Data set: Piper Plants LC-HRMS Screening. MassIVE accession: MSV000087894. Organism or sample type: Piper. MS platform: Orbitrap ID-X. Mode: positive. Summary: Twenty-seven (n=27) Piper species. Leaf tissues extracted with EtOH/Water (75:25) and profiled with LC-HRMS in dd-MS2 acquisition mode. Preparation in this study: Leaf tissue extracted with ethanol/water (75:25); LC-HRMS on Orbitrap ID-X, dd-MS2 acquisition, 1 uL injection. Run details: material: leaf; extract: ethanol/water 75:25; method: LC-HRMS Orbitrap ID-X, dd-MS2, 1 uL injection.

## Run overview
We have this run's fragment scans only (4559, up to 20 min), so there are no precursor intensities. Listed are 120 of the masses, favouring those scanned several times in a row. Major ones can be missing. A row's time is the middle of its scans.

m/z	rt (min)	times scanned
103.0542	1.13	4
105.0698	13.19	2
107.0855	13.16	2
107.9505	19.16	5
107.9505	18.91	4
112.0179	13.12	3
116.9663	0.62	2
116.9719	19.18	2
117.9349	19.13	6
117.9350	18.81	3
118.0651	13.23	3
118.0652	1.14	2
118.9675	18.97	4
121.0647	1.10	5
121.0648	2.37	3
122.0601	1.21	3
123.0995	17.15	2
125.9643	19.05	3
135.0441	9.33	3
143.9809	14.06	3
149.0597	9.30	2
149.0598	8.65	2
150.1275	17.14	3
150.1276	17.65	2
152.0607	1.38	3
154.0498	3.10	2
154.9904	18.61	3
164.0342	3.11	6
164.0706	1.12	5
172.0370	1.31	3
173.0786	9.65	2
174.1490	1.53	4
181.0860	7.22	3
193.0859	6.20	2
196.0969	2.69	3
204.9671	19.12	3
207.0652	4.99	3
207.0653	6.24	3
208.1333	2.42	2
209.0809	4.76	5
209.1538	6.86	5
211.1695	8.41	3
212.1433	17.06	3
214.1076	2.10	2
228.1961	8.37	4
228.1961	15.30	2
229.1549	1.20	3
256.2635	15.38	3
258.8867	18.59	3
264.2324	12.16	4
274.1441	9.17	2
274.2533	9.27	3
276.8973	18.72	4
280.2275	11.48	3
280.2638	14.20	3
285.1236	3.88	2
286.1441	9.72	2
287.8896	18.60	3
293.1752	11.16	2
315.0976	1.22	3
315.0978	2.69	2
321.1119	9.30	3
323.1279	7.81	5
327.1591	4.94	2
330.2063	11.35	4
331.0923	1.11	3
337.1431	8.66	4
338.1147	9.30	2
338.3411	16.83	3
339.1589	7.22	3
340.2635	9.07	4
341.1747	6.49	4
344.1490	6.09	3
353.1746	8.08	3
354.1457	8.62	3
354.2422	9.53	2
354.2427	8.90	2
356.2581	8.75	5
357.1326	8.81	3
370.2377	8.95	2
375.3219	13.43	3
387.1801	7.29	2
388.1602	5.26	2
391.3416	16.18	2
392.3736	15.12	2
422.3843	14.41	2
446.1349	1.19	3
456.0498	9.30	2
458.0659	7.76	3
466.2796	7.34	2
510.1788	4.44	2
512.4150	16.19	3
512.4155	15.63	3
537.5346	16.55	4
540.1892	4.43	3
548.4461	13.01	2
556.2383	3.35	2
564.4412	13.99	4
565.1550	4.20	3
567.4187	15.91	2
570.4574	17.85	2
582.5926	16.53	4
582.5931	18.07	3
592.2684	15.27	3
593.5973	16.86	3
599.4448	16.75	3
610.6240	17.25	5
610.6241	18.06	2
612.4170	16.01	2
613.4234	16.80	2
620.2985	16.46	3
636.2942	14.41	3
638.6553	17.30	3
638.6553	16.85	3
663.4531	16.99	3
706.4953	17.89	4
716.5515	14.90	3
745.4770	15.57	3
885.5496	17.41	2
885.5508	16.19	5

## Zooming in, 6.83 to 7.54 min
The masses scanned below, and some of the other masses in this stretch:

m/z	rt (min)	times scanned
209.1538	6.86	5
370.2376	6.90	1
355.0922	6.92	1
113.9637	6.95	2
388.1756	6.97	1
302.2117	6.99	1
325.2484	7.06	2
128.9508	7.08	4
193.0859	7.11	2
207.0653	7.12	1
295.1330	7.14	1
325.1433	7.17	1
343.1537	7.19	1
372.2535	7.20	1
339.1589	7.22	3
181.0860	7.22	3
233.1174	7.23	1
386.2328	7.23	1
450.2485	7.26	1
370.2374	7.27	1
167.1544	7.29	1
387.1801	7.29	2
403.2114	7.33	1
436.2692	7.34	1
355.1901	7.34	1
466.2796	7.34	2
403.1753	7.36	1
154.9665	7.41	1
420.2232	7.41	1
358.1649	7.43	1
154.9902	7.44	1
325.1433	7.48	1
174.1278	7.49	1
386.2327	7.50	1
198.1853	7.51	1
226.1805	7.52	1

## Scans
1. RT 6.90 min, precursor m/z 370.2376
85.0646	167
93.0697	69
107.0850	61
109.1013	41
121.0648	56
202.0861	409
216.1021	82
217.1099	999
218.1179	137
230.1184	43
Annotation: Best ion formula, uncertain: C23H32NO3+. (p = 0.74).
Peaks: 85.0646: C5H9O+; 93.0697: C7H9+; 107.0850: C8H11+; 109.1013: C8H13+; 121.0648: C8H9O+; 202.0861: C12H12NO2+; 216.1021: C13H14NO2+; 217.1099: C13H15NO2+•; 218.1179: C13H16NO2+

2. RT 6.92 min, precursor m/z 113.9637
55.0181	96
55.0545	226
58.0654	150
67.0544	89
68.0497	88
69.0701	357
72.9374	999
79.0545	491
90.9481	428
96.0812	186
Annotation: Reads as iron adduct ion (FeC2H4NO+). A better scan would help confirm this. (p = 0.95)

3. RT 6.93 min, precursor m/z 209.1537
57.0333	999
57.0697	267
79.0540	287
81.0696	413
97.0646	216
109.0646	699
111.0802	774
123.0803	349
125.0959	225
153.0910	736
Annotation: Ion formula C13H21O2+; adduct and structure open. (p = 0.99).
Peaks: 57.0333: C3H5O+; 57.0697: C4H9+; 79.0540: C6H7+; 81.0696: C6H9+; 97.0646: C6H9O+; 109.0646: C7H9O+; 111.0802: C7H11O+ (C6H10O lost); 123.0803: C8H11O+ (C5H10O lost); 125.0959: C8H13O+ (C5H8O lost); 153.0910: C9H13O2+ (C4H8 lost)

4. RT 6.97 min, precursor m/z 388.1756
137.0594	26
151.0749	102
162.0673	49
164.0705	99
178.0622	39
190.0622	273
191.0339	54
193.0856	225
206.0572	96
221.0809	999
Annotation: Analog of MD2-IN-1 (COc1ccc(C(=O)C=Cc2cc(OC)c(OC)c(OC)c2)cc1OC); mass difference +29.0265, +CH3N. (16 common, 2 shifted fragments) Formula C21H25NO6, [M+H]+. The formula is firmer than the structure.
Peaks: 137.0594: C8H9O2+; 151.0749: C9H11O2+; 164.0705: C9H10NO2+; 190.0622: C11H10O3+•; 191.0339: C10H7O4+; 193.0856: C11H13O3+; 221.0809: C12H13O4+

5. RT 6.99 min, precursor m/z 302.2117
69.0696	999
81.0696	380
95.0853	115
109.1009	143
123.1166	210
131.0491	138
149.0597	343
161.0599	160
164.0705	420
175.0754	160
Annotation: Ion formula C19H28NO2+; adduct and structure open. (p = 0.98).
Peaks: 69.0696: C5H9+; 81.0696: C6H9+; 95.0853: C7H11+; 109.1009: C8H13+; 123.1166: C9H15+; 131.0491: C9H7O+; 149.0597: C9H9O2+; 161.0599: C10H9O2+; 164.0705: C9H10NO2+; 175.0754: C11H11O2+

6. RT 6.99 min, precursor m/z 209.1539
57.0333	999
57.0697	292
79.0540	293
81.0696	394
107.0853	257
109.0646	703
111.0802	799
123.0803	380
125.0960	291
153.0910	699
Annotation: Ion formula C13H21O2+; adduct and structure open. (p = 0.99).
Peaks: 57.0333: C3H5O+; 57.0697: C4H9+; 79.0540: C6H7+; 81.0696: C6H9+; 107.0853: C8H11+; 109.0646: C7H9O+; 111.0802: C7H11O+ (C6H10O lost); 123.0803: C8H11O+ (C5H10O lost); 125.0960: C8H13O+ (C5H8O lost); 153.0910: C9H13O2+ (C4H8 lost)

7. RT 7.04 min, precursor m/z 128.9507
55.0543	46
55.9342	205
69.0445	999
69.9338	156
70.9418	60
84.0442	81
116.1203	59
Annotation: Best ion formula, uncertain: C2H3Cl2O2+. This spectrum alone may not be enough to confirm it. Some main peaks are unassigned, so the spectrum may be mixed.

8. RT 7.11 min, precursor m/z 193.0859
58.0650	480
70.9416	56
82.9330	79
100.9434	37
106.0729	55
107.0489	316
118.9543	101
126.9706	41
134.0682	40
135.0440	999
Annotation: Ion formula C11H13O3+; adduct and structure open. (p = 1.00).
Structure candidates for C11H12O3 [M+H]+, most likely first: Piperonyl acetone, CC(=O)CCc1ccc2c(c1)OCO2, p=0.19; other, p=0.81
Peaks: 107.0489: C7H7O+ (C4H6O2 lost); 135.0440: C8H7O2+ (C3H6O lost)

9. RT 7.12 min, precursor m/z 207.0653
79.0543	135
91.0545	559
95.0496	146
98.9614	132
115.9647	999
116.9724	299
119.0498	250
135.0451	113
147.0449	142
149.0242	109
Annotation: Ion formula C11H11O4+; adduct and structure open.

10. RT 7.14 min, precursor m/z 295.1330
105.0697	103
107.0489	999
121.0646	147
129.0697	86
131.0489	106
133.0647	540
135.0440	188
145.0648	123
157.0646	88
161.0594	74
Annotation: Ion formula C19H19O3+; adduct and structure open. (p = 0.97).
Peaks: 105.0697: C8H9+; 107.0489: C7H7O+; 121.0646: C8H9O+; 129.0697: C10H9+; 131.0489: C9H7O+; 133.0647: C9H9O+; 135.0440: C8H7O2+; 145.0648: C10H9O+; 157.0646: C11H9O+; 161.0594: C10H9O2+

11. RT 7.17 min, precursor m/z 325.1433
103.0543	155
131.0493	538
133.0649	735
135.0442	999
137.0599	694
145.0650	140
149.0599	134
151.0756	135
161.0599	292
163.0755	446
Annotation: Ion formula C20H21O4+; adduct and structure open. (p = 1.00).
Peaks: 103.0543: C8H7+; 131.0493: C9H7O+; 133.0649: C9H9O+; 135.0442: C8H7O2+; 137.0599: C8H9O2+; 145.0650: C10H9O+; 149.0599: C9H9O2+; 151.0756: C9H11O2+; 161.0599: C10H9O2+; 163.0755: C10H11O2+

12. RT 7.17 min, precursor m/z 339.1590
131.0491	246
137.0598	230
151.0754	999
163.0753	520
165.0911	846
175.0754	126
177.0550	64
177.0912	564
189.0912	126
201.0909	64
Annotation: Ion formula C21H23O4+; adduct and structure open. (p = 0.99).
Peaks: 131.0491: C9H7O+; 137.0598: C8H9O2+; 151.0754: C9H11O2+; 163.0753: C10H11O2+; 165.0911: C10H13O2+; 175.0754: C11H11O2+; 177.0550: C10H9O3+; 177.0912: C11H13O2+; 189.0912: C12H13O2+; 201.0909: C13H13O2+

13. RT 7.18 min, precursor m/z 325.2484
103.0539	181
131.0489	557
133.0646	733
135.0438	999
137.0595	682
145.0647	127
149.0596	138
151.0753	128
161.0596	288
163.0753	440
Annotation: Best ion formula, uncertain: C18H33N2O3+. (p = 0.66).
Structure candidates for C18H29NO3 [M+NH4]+, most likely first: Dihydrocapsaicin, COc1cc(CNC(=O)CCCCCCC(C)C)ccc1O, p=0.10; other, p=0.90
Peaks: 103.0539: C8H7+; 131.0489: C9H7O+; 133.0646: C9H9O+; 135.0438: C8H7O2+; 137.0595: C8H9O2+; 145.0647: C10H9O+; 149.0596: C9H9O2+; 151.0753: C9H11O2+; 161.0596: C10H9O2+; 163.0753: C10H11O2+

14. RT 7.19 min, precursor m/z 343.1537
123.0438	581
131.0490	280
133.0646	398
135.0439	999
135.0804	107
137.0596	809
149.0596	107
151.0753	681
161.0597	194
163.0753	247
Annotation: Ion formula C20H23O5+; adduct and structure open. (p = 0.99).
Peaks: 123.0438: C7H7O2+; 131.0490: C9H7O+; 133.0646: C9H9O+; 135.0439: C8H7O2+; 135.0804: C9H11O+; 137.0596: C8H9O2+; 149.0596: C9H9O2+; 151.0753: C9H11O2+; 161.0597: C10H9O2+; 163.0753: C10H11O2+

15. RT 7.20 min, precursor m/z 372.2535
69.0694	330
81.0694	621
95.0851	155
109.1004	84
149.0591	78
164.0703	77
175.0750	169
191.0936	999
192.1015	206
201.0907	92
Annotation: Best ion formula, uncertain: C23H34NO3+. (p = 0.82).
Peaks: 69.0694: C5H9+; 81.0694: C6H9+; 95.0851: C7H11+; 109.1004: C8H13+; 149.0591: C9H9O2+; 164.0703: C9H10NO2+; 175.0750: C11H11O2+; 191.0936: C11H13NO2+•; 192.1015: C11H14NO2+; 201.0907: C13H13O2+

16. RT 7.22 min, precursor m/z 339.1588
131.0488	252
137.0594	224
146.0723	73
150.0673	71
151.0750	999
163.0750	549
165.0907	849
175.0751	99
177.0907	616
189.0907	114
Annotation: Ion formula C21H23O4+; adduct and structure open. (p = 0.99).
Peaks: 131.0488: C9H7O+; 137.0594: C8H9O2+; 151.0750: C9H11O2+; 163.0750: C10H11O2+; 165.0907: C10H13O2+; 175.0751: C11H11O2+; 177.0907: C11H13O2+; 189.0907: C12H13O2+

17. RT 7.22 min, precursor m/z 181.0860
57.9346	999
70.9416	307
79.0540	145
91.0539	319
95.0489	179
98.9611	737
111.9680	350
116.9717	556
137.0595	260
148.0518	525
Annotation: Ion formula C10H13O3+; adduct and structure open. Some main peaks are unassigned, so the spectrum may be mixed.

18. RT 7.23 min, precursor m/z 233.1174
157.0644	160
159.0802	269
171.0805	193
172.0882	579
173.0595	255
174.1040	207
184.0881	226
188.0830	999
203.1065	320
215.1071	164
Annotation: Ion formula C14H17O3+; adduct and structure open. (p = 1.00).
Peaks: 157.0644: C11H9O+ (C3H8O2 lost); 159.0802: C11H11O+ (C3H6O2 lost); 171.0805: C12H11O+ (C2H6O2 lost); 172.0882: C12H12O+•; 173.0595: C11H9O2+ (C3H8O lost); 174.1040: C12H14O+•; 184.0881: C13H12O+•; 188.0830: C12H12O2+•; 203.1065: C13H15O2+ (CH2O lost); 215.1071: C14H15O2+ (H2O lost)

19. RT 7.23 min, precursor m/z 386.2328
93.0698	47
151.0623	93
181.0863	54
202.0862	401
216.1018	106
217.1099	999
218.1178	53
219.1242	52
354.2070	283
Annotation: Best ion formula, uncertain: C23H32NO4+. (p = 0.82).
Peaks: 93.0698: C7H9+; 181.0863: C10H13O3+; 202.0862: C12H12NO2+; 216.1018: C13H14NO2+; 217.1099: C13H15NO2+•; 218.1178: C13H16NO2+; 354.2070: C22H28NO3+ (CH4O lost)

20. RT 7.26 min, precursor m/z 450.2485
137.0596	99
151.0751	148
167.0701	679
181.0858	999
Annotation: Ion formula C24H36NO7+; adduct and structure open. (p = 0.99).
Peaks: 137.0596: C8H9O2+; 151.0751: C9H11O2+; 167.0701: C9H11O3+; 181.0858: C10H13O3+

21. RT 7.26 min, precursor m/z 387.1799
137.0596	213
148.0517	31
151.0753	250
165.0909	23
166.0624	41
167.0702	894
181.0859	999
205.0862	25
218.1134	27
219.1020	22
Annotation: Ion formula C22H27O6+; adduct and structure open. (p = 1.00).
Peaks: 137.0596: C8H9O2+; 151.0753: C9H11O2+; 167.0702: C9H11O3+; 181.0859: C10H13O3+

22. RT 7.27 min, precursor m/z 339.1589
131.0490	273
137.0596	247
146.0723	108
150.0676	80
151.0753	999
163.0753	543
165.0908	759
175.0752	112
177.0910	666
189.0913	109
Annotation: Ion formula C21H23O4+; adduct and structure open. (p = 0.99).
Peaks: 131.0490: C9H7O+; 137.0596: C8H9O2+; 146.0723: C10H10O+•; 151.0753: C9H11O2+; 163.0753: C10H11O2+; 165.0908: C10H13O2+; 175.0752: C11H11O2+; 177.0910: C11H13O2+; 189.0913: C12H13O2+

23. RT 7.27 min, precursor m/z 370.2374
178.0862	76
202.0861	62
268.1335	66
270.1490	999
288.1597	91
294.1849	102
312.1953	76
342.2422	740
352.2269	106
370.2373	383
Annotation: Ion formula C23H32NO3+; adduct and structure open. (p = 1.00).
Peaks: 178.0862: C10H12NO2+; 202.0861: C12H12NO2+; 268.1335: C17H18NO2+; 270.1490: C17H20NO2+; 288.1597: C17H22NO3+ (C6H10 lost); 294.1849: C20H24NO+ (C3H8O2 lost); 312.1953: C20H26NO2+ (C3H6O lost); 342.2422: C22H32NO2+ (CO lost); 352.2269: C23H30NO2+ (H2O lost); 370.2373: precursor

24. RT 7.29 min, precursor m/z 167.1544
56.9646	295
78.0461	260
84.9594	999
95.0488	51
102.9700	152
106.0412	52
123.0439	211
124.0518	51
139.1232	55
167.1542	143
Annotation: Best ion formula, uncertain: C10H19N2+. This spectrum alone may not be enough to confirm it. Some main peaks are unassigned, so the spectrum may be mixed.

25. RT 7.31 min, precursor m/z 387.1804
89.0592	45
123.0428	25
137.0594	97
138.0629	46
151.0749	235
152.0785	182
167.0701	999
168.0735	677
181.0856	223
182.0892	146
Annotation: Ion formula C22H27O6+; adduct and structure open. (p = 0.91).
Structure candidates for C22H26O6 [M+H]+, most likely first: Isogingerenone B, COc1cc(CCC=CC(=O)CCc2cc(OC)c(O)c(OC)c2)ccc1O, p=0.17; gingerenone B, COc1cc(CCC(=O)C=CCCc2cc(OC)c(O)c(OC)c2)ccc1O, p=0.10; COc1cc(OC)c(C2OC(c3ccc4c(c3)OCO4)C(C)C2C)c(OC)c1, p=0.03; other, p=0.70
Peaks: 137.0594: C8H9O2+; 151.0749: C9H11O2+; 167.0701: C9H11O3+; 181.0856: C10H13O3+

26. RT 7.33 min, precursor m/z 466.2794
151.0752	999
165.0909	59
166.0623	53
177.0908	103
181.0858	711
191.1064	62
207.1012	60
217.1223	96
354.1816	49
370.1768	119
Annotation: [M+NH4]+ of C25H36O7; best candidate, uncertain: COCC(Cc1ccc(OC)c(OC)c1)C(COC)Cc1cc(OC)c(OC)c(OC)c1. (p = 0.67). Class: Dibenzylbutane lignans.
Structure candidates for C25H36O7 [M+NH4]+, most likely first: COCC(Cc1ccc(OC)c(OC)c1)C(COC)Cc1cc(OC)c(OC)c(OC)c1, p=0.67; other, p=0.33
Peaks: 151.0752: C9H11O2+; 165.0909: C10H13O2+; 177.0908: C11H13O2+; 181.0858: C10H13O3+; 191.1064: C12H15O2+; 207.1012: C12H15O3+; 217.1223: C14H17O2+; 370.1768: C22H26O5+•

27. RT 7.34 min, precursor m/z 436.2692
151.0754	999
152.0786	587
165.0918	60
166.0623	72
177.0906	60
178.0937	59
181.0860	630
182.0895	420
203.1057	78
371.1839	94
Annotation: Tentatively COCC(Cc1ccc(OC)c(OC)c1)C(COC)Cc1ccc(OC)c(OC)c1 or a related isomer (C24H34O6, [M+NH4]+). (p = 0.65).
Structure candidates for C24H34O6 [M+NH4]+, most likely first: COCC(Cc1ccc(OC)c(OC)c1)C(COC)Cc1ccc(OC)c(OC)c1, p=0.25; other, p=0.75
Peaks: 151.0754: C9H11O2+; 177.0906: C11H13O2+; 181.0860: C10H13O3+; 203.1057: C13H15O2+

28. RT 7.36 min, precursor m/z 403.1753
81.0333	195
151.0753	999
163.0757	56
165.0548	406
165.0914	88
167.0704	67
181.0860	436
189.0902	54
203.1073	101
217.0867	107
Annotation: Tentatively Magnone a, COc1ccc(C(=O)C2COC(c3ccc(OC)c(OC)c3)C2CO)cc1OC or a related isomer (C22H26O7, [M+H]+). (p = 0.51). Class: Furanoid lignans.
Structure candidates for C22H26O7 [M+H]+, most likely first: Magnone a, COc1ccc(C(=O)C2COC(c3ccc(OC)c(OC)c3)C2CO)cc1OC, p=0.33; other, p=0.67
Peaks: 81.0333: C5H5O+; 151.0753: C9H11O2+; 163.0757: C10H11O2+; 165.0548: C9H9O3+; 165.0914: C10H13O2+; 167.0704: C9H11O3+; 181.0860: C10H13O3+; 189.0902: C12H13O2+; 203.1073: C13H15O2+

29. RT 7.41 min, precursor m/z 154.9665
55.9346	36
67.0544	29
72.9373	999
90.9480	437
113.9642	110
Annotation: Likely inorganic or metal-containing ion. (p = 0.80)

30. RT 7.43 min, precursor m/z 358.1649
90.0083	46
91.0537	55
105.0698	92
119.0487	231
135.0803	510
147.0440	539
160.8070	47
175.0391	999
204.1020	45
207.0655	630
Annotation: Ion formula C20H24NO5+; adduct and structure open. (p = 1.00).
Peaks: 91.0537: C7H7+; 105.0698: C8H9+; 119.0487: C8H7O+; 135.0803: C9H11O+; 147.0440: C9H7O2+; 175.0391: C10H7O3+; 204.1020: C12H14NO2+; 207.0655: C11H11O4+

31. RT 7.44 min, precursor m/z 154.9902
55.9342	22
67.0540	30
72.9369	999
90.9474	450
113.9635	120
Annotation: Likely inorganic or metal-containing ion. (p = 0.80)

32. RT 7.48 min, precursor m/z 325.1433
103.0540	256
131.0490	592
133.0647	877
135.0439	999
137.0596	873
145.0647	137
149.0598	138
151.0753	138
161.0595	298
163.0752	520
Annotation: Ion formula C20H21O4+; adduct and structure open. (p = 1.00).
Peaks: 103.0540: C8H7+; 131.0490: C9H7O+; 133.0647: C9H9O+; 135.0439: C8H7O2+; 137.0596: C8H9O2+; 145.0647: C10H9O+; 149.0598: C9H9O2+; 151.0753: C9H11O2+; 161.0595: C10H9O2+; 163.0752: C10H11O2+

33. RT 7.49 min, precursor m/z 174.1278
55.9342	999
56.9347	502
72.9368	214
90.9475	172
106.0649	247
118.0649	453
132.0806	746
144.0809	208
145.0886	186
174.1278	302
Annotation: C12H16N+; most likely C12H15N as [M+H]+. No structure assigned. (p = 0.80).
Structure candidates for C12H15N [M+H]+, most likely first: 2,2,4-Trimethyl-1,2-dihydroquinoline, CC1=CC(C)(C)Nc2ccccc21, p=0.46; 2,2,3-trimethyl-1H-quinoline, CC1=Cc2ccccc2NC1(C)C, p=0.06; other, p=0.48
Peaks: 106.0649: C7H8N+ (C5H8 lost); 118.0649: C8H8N+ (C4H8 lost); 132.0806: C9H10N+ (C3H6 lost); 144.0809: C10H10N+ (C2H6 lost); 145.0886: C10H11N+•; 174.1278: precursor

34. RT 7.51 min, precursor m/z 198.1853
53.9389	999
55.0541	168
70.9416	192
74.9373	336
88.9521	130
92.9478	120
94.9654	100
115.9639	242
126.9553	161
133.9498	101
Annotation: Best ion formula, uncertain: C12H24NO+. This spectrum alone may not be enough to confirm it. Some main peaks are unassigned, so the spectrum may be mixed.

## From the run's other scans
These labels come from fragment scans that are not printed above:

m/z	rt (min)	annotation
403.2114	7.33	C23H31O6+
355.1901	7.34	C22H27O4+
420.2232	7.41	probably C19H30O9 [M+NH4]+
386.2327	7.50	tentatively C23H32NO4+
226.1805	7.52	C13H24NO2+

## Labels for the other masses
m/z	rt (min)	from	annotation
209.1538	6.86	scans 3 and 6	C13H21O2+
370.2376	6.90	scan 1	tentatively C23H32NO3+
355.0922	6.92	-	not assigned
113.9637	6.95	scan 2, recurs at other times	probably an iron adduct ion (perhaps background, or a peak's tail)
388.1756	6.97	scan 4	probably C21H25NO6 [M+H]+
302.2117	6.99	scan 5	C19H28NO2+
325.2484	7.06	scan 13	tentatively C18H33N2O3+
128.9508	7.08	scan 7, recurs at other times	tentatively C2H3Cl2O2+ (the spectrum may be mixed) (perhaps background, or a peak's tail)
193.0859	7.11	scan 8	C11H13O3+
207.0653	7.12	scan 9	probably C11H11O4+
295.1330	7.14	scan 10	C19H19O3+
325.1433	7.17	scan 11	C20H21O4+
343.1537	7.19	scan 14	C20H23O5+
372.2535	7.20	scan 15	tentatively C23H34NO3+
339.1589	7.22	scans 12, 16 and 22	C21H23O4+
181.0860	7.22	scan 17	probably C10H13O3+ (the spectrum may be mixed)
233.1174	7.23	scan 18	C14H17O3+
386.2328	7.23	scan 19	tentatively C23H32NO4+
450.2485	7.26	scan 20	C24H36NO7+
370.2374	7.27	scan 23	C23H32NO3+
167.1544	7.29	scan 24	tentatively C10H19N2+ (the spectrum may be mixed)
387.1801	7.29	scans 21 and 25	C22H27O6+
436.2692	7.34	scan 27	tentatively COCC(Cc1ccc(OC)c(OC)c1)C(COC)Cc1ccc(OC)c(OC)c1 or an isomer, C24H34O6 [M+NH4]+
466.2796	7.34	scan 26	tentatively COCC(Cc1ccc(OC)c(OC)c1)C(COC)Cc1cc(OC)c(OC)c(OC)c1, C25H36O7 [M+NH4]+
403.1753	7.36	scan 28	tentatively Magnone a or an isomer, C22H26O7 [M+H]+
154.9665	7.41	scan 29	probably an inorganic or metal-containing ion
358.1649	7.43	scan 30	C20H24NO5+
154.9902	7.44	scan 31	probably an inorganic or metal-containing ion
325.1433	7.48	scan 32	C20H21O4+
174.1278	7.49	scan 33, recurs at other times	probably C12H15N [M+H]+ (perhaps background, or a peak's tail)
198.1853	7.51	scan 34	tentatively C12H24NO+ (the spectrum may be mixed)